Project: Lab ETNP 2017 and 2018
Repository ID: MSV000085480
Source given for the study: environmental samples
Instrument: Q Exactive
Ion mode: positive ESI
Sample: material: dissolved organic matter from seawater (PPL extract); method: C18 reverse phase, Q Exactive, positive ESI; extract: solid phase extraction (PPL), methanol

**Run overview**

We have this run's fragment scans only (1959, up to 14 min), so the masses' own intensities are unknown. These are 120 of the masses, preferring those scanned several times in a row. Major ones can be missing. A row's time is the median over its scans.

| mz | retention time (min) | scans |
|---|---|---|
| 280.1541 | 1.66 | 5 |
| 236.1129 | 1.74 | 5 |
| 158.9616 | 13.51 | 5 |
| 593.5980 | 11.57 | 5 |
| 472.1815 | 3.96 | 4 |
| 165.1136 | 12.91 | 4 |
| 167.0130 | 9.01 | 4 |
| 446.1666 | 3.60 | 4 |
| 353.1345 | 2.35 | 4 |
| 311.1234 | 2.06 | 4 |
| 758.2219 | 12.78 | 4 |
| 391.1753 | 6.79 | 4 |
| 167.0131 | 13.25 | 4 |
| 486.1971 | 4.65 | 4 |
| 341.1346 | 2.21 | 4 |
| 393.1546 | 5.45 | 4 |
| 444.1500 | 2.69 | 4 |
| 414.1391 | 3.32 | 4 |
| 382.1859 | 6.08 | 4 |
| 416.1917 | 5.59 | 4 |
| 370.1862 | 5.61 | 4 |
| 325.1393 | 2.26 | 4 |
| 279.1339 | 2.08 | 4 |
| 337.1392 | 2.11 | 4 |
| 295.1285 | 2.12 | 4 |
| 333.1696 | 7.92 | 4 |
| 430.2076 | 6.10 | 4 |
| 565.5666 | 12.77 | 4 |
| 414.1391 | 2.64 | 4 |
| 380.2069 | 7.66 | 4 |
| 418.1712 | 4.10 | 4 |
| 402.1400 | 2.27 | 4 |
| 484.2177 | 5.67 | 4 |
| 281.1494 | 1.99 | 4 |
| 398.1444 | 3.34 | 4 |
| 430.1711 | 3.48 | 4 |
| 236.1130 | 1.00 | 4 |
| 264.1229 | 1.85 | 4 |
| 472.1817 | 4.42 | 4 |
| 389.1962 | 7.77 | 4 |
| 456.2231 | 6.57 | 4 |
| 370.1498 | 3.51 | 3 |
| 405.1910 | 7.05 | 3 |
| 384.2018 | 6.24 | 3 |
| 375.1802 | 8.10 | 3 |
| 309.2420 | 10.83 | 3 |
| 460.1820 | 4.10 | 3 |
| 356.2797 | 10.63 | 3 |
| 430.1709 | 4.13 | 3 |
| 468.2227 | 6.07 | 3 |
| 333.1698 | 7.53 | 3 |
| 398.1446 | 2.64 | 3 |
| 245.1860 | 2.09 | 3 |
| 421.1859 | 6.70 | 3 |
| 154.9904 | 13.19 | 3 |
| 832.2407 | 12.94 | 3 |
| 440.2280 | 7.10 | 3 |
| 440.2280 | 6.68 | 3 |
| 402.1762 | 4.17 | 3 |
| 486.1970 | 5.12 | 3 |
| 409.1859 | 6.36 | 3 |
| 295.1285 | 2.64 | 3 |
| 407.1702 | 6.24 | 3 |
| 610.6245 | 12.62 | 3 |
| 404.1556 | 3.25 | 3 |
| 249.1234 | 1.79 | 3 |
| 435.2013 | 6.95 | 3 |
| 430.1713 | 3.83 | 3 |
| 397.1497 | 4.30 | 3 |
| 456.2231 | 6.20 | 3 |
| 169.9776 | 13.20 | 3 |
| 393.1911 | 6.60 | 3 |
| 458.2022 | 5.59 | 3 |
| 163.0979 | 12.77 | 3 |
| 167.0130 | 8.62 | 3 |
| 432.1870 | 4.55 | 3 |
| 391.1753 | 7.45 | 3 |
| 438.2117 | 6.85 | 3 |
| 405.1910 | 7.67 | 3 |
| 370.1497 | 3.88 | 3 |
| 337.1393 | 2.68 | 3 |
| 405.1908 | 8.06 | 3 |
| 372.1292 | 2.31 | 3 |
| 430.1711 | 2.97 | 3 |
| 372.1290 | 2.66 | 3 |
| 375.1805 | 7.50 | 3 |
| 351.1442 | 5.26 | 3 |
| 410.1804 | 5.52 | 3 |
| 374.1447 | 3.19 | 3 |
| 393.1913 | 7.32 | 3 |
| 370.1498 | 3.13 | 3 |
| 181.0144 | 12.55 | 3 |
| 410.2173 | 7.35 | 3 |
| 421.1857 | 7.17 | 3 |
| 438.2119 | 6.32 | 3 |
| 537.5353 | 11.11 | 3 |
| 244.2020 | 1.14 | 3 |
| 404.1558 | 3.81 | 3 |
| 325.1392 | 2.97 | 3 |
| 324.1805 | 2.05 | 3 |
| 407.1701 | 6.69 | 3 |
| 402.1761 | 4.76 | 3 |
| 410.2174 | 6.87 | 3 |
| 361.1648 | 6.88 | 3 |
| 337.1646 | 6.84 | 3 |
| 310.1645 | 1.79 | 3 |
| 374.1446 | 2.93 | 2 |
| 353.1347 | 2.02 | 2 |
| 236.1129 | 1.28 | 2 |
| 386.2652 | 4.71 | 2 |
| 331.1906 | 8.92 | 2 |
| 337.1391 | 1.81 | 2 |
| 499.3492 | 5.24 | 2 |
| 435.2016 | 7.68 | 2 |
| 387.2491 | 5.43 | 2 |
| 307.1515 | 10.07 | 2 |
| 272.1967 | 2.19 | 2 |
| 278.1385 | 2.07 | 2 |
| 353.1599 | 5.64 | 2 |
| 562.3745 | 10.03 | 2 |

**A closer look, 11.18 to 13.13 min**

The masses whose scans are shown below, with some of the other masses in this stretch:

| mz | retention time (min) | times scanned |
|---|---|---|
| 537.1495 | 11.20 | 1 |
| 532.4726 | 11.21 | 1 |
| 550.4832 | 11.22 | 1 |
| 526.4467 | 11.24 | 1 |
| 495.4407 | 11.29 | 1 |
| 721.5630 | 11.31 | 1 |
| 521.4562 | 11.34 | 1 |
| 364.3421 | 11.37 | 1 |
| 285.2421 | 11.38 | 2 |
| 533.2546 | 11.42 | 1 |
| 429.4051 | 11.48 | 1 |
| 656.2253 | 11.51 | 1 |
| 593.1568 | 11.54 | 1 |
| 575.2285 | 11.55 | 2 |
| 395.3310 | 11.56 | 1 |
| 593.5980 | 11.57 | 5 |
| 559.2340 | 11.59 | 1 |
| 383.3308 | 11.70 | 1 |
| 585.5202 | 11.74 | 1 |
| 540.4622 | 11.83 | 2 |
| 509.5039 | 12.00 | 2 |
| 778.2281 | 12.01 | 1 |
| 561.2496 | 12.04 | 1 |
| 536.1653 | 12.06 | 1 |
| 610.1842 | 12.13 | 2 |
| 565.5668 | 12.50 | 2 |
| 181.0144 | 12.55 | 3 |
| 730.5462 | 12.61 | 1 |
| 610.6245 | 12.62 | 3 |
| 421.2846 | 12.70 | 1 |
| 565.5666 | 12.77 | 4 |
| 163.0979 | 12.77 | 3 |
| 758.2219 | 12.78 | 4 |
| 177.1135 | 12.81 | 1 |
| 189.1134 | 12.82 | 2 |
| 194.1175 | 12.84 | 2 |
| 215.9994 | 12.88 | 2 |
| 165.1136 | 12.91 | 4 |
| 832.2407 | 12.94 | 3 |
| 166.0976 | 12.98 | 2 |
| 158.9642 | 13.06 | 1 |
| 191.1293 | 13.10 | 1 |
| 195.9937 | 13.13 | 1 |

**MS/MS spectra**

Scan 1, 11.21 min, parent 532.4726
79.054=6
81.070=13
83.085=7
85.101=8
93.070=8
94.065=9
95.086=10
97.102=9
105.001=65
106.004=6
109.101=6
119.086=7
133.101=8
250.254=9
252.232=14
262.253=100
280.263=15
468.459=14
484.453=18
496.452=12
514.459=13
A weak lead: Cer 34:4;O2, C34H61NO3, [M+H]+. (p = 0.55).
Assigned peaks: 514.459 C34H60NO2+ loss of H2O | 496.452 C34H58NO+ loss of 2 H2O | 484.453 C33H58NO+ loss of CH4O2 | 280.263 C18H34NO+ | 262.253 C18H32N+ | 252.232 C16H30NO+ | 250.254 C17H32N+ | 133.101 C10H13+ | 119.086 C9H11+ | 109.101 C8H13+ | 97.102 C7H13+ | 95.086 C7H11+ | 94.065 C6H8N+ | 93.070 C7H9+ | 85.101 C6H13+ | 83.085 C6H11+ | 81.070 C6H9+ | 79.054 C6H7+

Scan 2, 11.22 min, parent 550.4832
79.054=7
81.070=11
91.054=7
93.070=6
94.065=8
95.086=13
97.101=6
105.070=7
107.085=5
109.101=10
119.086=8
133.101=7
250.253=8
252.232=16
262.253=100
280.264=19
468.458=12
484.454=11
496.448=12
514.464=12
Composition C34H64NO4+; not identified further. (p = 1.00).
Assigned peaks: 514.464 C34H60NO2+ loss of 2 H2O | 484.454 C33H58NO+ | 468.458 C33H58N+ | 280.264 C18H34NO+ | 262.253 C18H32N+ | 252.232 C16H30NO+ | 250.253 C17H32N+ | 133.101 C10H13+ | 119.086 C9H11+ | 109.101 C8H13+ | 107.085 C8H11+ | 105.070 C8H9+ | 97.101 C7H13+ | 95.086 C7H11+ | 94.065 C6H8N+ | 93.070 C7H9+ | 91.054 C7H7+ | 81.070 C6H9+ | 79.054 C6H7+

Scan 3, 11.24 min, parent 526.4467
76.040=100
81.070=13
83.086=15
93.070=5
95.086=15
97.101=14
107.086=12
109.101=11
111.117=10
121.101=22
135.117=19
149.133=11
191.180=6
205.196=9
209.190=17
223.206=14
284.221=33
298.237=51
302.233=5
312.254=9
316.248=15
Composition C31H60NO5+; not identified further. (p = 1.00). Class: Carboxylic acids and derivatives.
Assigned peaks: 316.248 C17H34NO4+ | 312.254 C18H34NO3+ | 302.233 C16H32NO4+ | 298.237 C17H32NO3+ | 284.221 C16H30NO3+ | 223.206 C15H27O+ | 209.190 C14H25O+ | 205.196 C15H25+ | 191.180 C14H23+ | 149.133 C11H17+ | 135.117 C10H15+ | 121.101 C9H13+ | 111.117 C8H15+ | 109.101 C8H13+ | 107.086 C8H11+ | 97.101 C7H13+ | 95.086 C7H11+ | 93.070 C7H9+ | 83.086 C6H11+ | 81.070 C6H9+ | 76.040 C2H6NO2+

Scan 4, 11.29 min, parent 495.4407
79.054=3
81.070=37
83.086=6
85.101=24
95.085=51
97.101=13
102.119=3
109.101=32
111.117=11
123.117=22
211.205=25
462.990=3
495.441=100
Best ion formula, uncertain: C31H59O4+. (p = 0.80).
Assigned peaks: 495.441 C31H59O4+ precursor | 211.205 C14H27O+ | 123.117 C9H15+ | 111.117 C8H15+ | 109.101 C8H13+ | 97.101 C7H13+ | 95.085 C7H11+ | 85.101 C6H13+ | 83.086 C6H11+ | 81.070 C6H9+ | 79.054 C6H7+

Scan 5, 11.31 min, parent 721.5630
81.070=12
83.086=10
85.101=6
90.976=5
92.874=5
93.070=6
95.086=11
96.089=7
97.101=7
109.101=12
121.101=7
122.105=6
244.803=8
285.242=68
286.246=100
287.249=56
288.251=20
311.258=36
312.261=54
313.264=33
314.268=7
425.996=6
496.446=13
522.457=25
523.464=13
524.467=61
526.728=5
Small ions: 121.101 C9H13+, 109.101 C8H13+, 97.101 C7H13+, 95.086 C7H11+, 93.070 C7H9+, 85.101 C6H13+, 83.086 C6H11+, 81.070 C6H9+. No formula scored well. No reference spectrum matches.

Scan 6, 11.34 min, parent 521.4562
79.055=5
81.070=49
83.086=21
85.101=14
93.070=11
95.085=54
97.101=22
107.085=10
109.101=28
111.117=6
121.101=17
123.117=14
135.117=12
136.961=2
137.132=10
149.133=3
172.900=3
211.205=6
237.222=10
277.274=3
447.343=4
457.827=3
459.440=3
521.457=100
Composition C33H61O4+; not identified further. (p = 1.00). Class: Glycerolipids.
Assigned peaks: 521.457 C33H61O4+ precursor | 237.222 C16H29O+ | 211.205 C14H27O+ | 149.133 C11H17+ | 137.132 C10H17+ | 135.117 C10H15+ | 123.117 C9H15+ | 121.101 C9H13+ | 111.117 C8H15+ | 109.101 C8H13+ | 107.085 C8H11+ | 97.101 C7H13+ | 95.085 C7H11+ | 93.070 C7H9+ | 85.101 C6H13+ | 83.086 C6H11+ | 81.070 C6H9+ | 79.055 C6H7+

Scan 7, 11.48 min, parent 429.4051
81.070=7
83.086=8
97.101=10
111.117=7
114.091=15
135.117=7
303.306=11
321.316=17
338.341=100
Composition C25H53N2O3+; not identified further. (p = 0.97).
Assigned peaks: 338.341 C22H44NO+ loss of C3H9NO2 | 321.316 C22H41O+ | 303.306 C22H39+ | 135.117 C10H15+ | 114.091 C6H12NO+ | 111.117 C8H15+ | 97.101 C7H13+ | 83.086 C6H11+ | 81.070 C6H9+

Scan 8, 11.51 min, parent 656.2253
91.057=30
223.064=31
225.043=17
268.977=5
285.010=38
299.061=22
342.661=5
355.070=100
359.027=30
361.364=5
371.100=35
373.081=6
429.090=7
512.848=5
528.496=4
Likely siloxane background ion. (p = 0.95)

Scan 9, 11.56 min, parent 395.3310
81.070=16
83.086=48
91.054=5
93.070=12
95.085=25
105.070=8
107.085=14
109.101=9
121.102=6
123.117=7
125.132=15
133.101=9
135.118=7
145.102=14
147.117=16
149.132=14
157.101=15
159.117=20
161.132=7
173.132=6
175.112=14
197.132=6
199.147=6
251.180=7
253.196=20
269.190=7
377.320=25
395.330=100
Composition C28H43O+; not identified further. (p = 1.00). Class: Steroids and steroid derivatives.
Assigned peaks: 395.330 C28H43O+ precursor | 377.320 C28H41+ loss of H2O | 269.190 C19H25O+ | 253.196 C19H25+ | 251.180 C19H23+ | 199.147 C15H19+ | 197.132 C15H17+ | 175.112 C12H15O+ | 173.132 C13H17+ | 161.132 C12H17+ | 159.117 C12H15+ | 157.101 C12H13+ | 149.132 C11H17+ | 147.117 C11H15+ | 145.102 C11H13+ | 135.118 C10H15+ | 133.101 C10H13+ | 125.132 C9H17+ | 123.117 C9H15+ | 121.102 C9H13+ | 109.101 C8H13+ | 107.085 C8H11+ | 105.070 C8H9+ | 95.085 C7H11+ | 93.070 C7H9+ | 91.054 C7H7+ | 83.086 C6H11+ | 81.070 C6H9+
Chance of each structure for C28H42O [M+H]+: CC(C)=C(C)C=CC(C)C1CCC2C3=CC=C4CC(O)CCC4(C)C3CCC21C (0.16) | CC(C)=C(C)C=CC(C)C1CCC2C3=CC=C4CCCC(O)C4(C)C3CCC21C (0.05) | other (0.79)

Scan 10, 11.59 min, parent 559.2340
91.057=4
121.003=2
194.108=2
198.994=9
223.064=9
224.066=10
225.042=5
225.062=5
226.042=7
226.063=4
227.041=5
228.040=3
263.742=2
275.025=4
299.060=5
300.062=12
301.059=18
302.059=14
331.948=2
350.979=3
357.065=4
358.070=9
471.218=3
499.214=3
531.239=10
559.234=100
Mass differences fit CO to 531.239, C2H4O2 to 499.214. No formula scored well. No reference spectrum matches.

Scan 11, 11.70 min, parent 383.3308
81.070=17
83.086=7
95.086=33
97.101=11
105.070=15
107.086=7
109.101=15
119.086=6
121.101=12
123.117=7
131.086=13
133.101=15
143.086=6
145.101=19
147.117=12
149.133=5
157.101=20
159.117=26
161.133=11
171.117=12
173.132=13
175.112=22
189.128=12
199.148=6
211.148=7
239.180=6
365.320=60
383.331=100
Composition C27H43O+; not identified further. (p = 1.00). Class: Steroids and steroid derivatives.
Assigned peaks: 383.331 C27H43O+ precursor | 365.320 C27H41+ loss of H2O | 239.180 C18H23+ | 211.148 C16H19+ | 199.148 C15H19+ | 189.128 C13H17O+ | 175.112 C12H15O+ | 173.132 C13H17+ | 171.117 C13H15+ | 161.133 C12H17+ | 159.117 C12H15+ | 157.101 C12H13+ | 149.133 C11H17+ | 147.117 C11H15+ | 145.101 C11H13+ | 143.086 C11H11+ | 133.101 C10H13+ | 131.086 C10H11+ | 123.117 C9H15+ | 121.101 C9H13+ | 119.086 C9H11+ | 109.101 C8H13+ | 107.086 C8H11+ | 105.070 C8H9+ | 97.101 C7H13+ | 95.086 C7H11+ | 83.086 C6H11+ | 81.070 C6H9+

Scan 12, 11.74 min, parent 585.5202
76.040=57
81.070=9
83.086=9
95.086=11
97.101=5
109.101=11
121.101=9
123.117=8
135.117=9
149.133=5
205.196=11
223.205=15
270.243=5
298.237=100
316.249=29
Candidate ion formulas, none certain: C34H69N2O5+ 0.75. Under C34H69N2O5+: assigned ions: 316.249 C17H34NO4+, 298.237 C17H32NO3+, 270.243 C16H32NO2+, 223.205 C15H27O+, 205.196 C15H25+, 149.133 C11H17+, 135.117 C10H15+, 123.117 C9H15+, 121.101 C9H13+, 109.101 C8H13+, 97.101 C7H13+, 95.086 C7H11+, 83.086 C6H11+, 81.070 C6H9+, 76.040 C2H6NO2+. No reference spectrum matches.

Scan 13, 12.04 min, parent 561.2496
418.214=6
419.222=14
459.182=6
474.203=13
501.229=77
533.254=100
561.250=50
Best ion formula, uncertain: C34H33N4O4+. (p = 0.80). Class: Tetrapyrroles and derivatives.
Assigned peaks: 561.250 C34H33N4O4+ precursor | 533.254 C33H33N4O3+ loss of CO | 501.229 C32H29N4O2+ loss of C2H4O2 | 474.203 C30H26N4O2+• | 459.182 C29H23N4O2+
Chance of each structure for C34H32N4O4 [M+H]+: C=CC1=C(C)c2cc3[nH]c(cc4nc(cc5[nH]c(cc1n2)c(C)c5C=C)C(C)=C4CCC(=O)O)c(C=CC(=O)O)c3C (0.10) | other (0.90)

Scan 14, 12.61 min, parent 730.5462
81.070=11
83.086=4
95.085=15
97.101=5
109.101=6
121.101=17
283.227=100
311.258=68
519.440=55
Candidate ion formulas, none certain: C40H76NO10+ 0.82. Under C40H76NO10+: assigned ions: 519.440 C33H59O4+, 311.258 C19H35O3+, 283.227 C17H31O3+, 121.101 C9H13+, 109.101 C8H13+, 97.101 C7H13+, 95.085 C7H11+, 83.086 C6H11+, 81.070 C6H9+. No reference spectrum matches.

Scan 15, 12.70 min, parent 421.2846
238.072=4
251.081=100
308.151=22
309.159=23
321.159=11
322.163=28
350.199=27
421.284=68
C27H37N2O2+; most likely C27H36N2O2 as [M+H]+. No structure assigned. (p = 0.99). Class: Anthracenes.
Assigned peaks: 421.284 C27H37N2O2+ precursor | 350.199 C22H26N2O2+• | 321.159 C20H21N2O2+ | 309.159 C19H21N2O2+ | 308.151 C19H20N2O2+• | 251.081 C15H11N2O2+
Chance of each structure for C27H36N2O2 [M+H]+: 1-(2-ethylhexylamino)-4-(pentylamino)anthracene-9,10-dione, CCCCCNc1ccc(NCC(CC)CCCC)c2c1C(=O)c1ccccc1C2=O (0.10) | CCCCCCCCNc1ccc(NCCCCC)c2c1C(=O)c1ccccc1C2=O (in silico) (0.09) | CCCCC(CC)CNc1ccc(NCCC(C)C)c2c1C(=O)c1ccccc1C2=O (0.09) | other (0.72)

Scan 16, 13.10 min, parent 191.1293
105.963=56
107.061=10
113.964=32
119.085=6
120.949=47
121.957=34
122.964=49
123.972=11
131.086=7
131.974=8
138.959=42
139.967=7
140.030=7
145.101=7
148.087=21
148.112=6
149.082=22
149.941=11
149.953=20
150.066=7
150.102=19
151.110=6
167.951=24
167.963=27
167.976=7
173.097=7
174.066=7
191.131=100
Best ion formula, uncertain: C10H15N4+. This spectrum alone may not be enough to confirm it. Much of the strong signal is not assigned to this ion.

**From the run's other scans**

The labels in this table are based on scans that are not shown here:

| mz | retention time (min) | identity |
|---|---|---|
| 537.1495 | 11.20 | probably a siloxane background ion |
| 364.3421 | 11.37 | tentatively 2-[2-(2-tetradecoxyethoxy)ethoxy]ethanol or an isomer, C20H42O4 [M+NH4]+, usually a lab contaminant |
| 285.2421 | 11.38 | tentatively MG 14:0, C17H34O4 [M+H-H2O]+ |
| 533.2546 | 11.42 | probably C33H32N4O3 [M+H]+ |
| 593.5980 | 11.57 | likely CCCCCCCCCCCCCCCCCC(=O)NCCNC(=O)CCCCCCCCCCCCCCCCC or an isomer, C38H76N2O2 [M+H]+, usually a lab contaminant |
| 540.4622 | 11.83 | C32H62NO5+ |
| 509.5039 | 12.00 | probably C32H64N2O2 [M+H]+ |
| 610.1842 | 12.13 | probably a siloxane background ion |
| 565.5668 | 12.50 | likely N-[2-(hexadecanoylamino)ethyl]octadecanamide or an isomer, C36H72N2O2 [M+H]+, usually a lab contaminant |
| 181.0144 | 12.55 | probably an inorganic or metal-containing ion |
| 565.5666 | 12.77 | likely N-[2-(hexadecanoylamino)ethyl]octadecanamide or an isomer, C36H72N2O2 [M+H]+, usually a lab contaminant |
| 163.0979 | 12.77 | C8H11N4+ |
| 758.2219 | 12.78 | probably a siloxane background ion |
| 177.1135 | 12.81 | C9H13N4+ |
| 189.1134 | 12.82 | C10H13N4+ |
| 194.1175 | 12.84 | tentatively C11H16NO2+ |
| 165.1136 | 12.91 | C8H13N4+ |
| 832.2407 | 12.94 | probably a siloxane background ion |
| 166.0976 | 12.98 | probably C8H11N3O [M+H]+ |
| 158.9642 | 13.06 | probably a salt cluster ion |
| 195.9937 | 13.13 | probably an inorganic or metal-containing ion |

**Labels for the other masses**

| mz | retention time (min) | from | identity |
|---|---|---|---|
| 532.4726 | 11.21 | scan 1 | tentatively Cer 34:4;O2, C34H61NO3 [M+H]+ |
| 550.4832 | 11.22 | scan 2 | C34H64NO4+ |
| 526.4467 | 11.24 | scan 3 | C31H60NO5+ |
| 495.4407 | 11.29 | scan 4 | tentatively C31H59O4+ |
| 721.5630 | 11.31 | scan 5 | unknown |
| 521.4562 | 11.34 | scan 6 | C33H61O4+ |
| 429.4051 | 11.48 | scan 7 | C25H53N2O3+ |
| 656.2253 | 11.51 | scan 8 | probably a siloxane background ion |
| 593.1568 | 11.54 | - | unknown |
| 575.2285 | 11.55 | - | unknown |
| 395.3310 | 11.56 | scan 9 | C28H43O+ |
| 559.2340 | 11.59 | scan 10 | unknown |
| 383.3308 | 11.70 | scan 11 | C27H43O+ |
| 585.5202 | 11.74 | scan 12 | unknown |
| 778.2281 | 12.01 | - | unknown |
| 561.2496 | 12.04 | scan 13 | tentatively C34H33N4O4+ |
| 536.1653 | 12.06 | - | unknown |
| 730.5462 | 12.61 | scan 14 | unknown |
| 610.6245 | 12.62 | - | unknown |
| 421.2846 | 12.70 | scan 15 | probably C27H36N2O2 [M+H]+ |
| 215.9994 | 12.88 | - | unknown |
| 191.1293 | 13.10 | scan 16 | tentatively C10H15N4+ (the spectrum may be mixed) |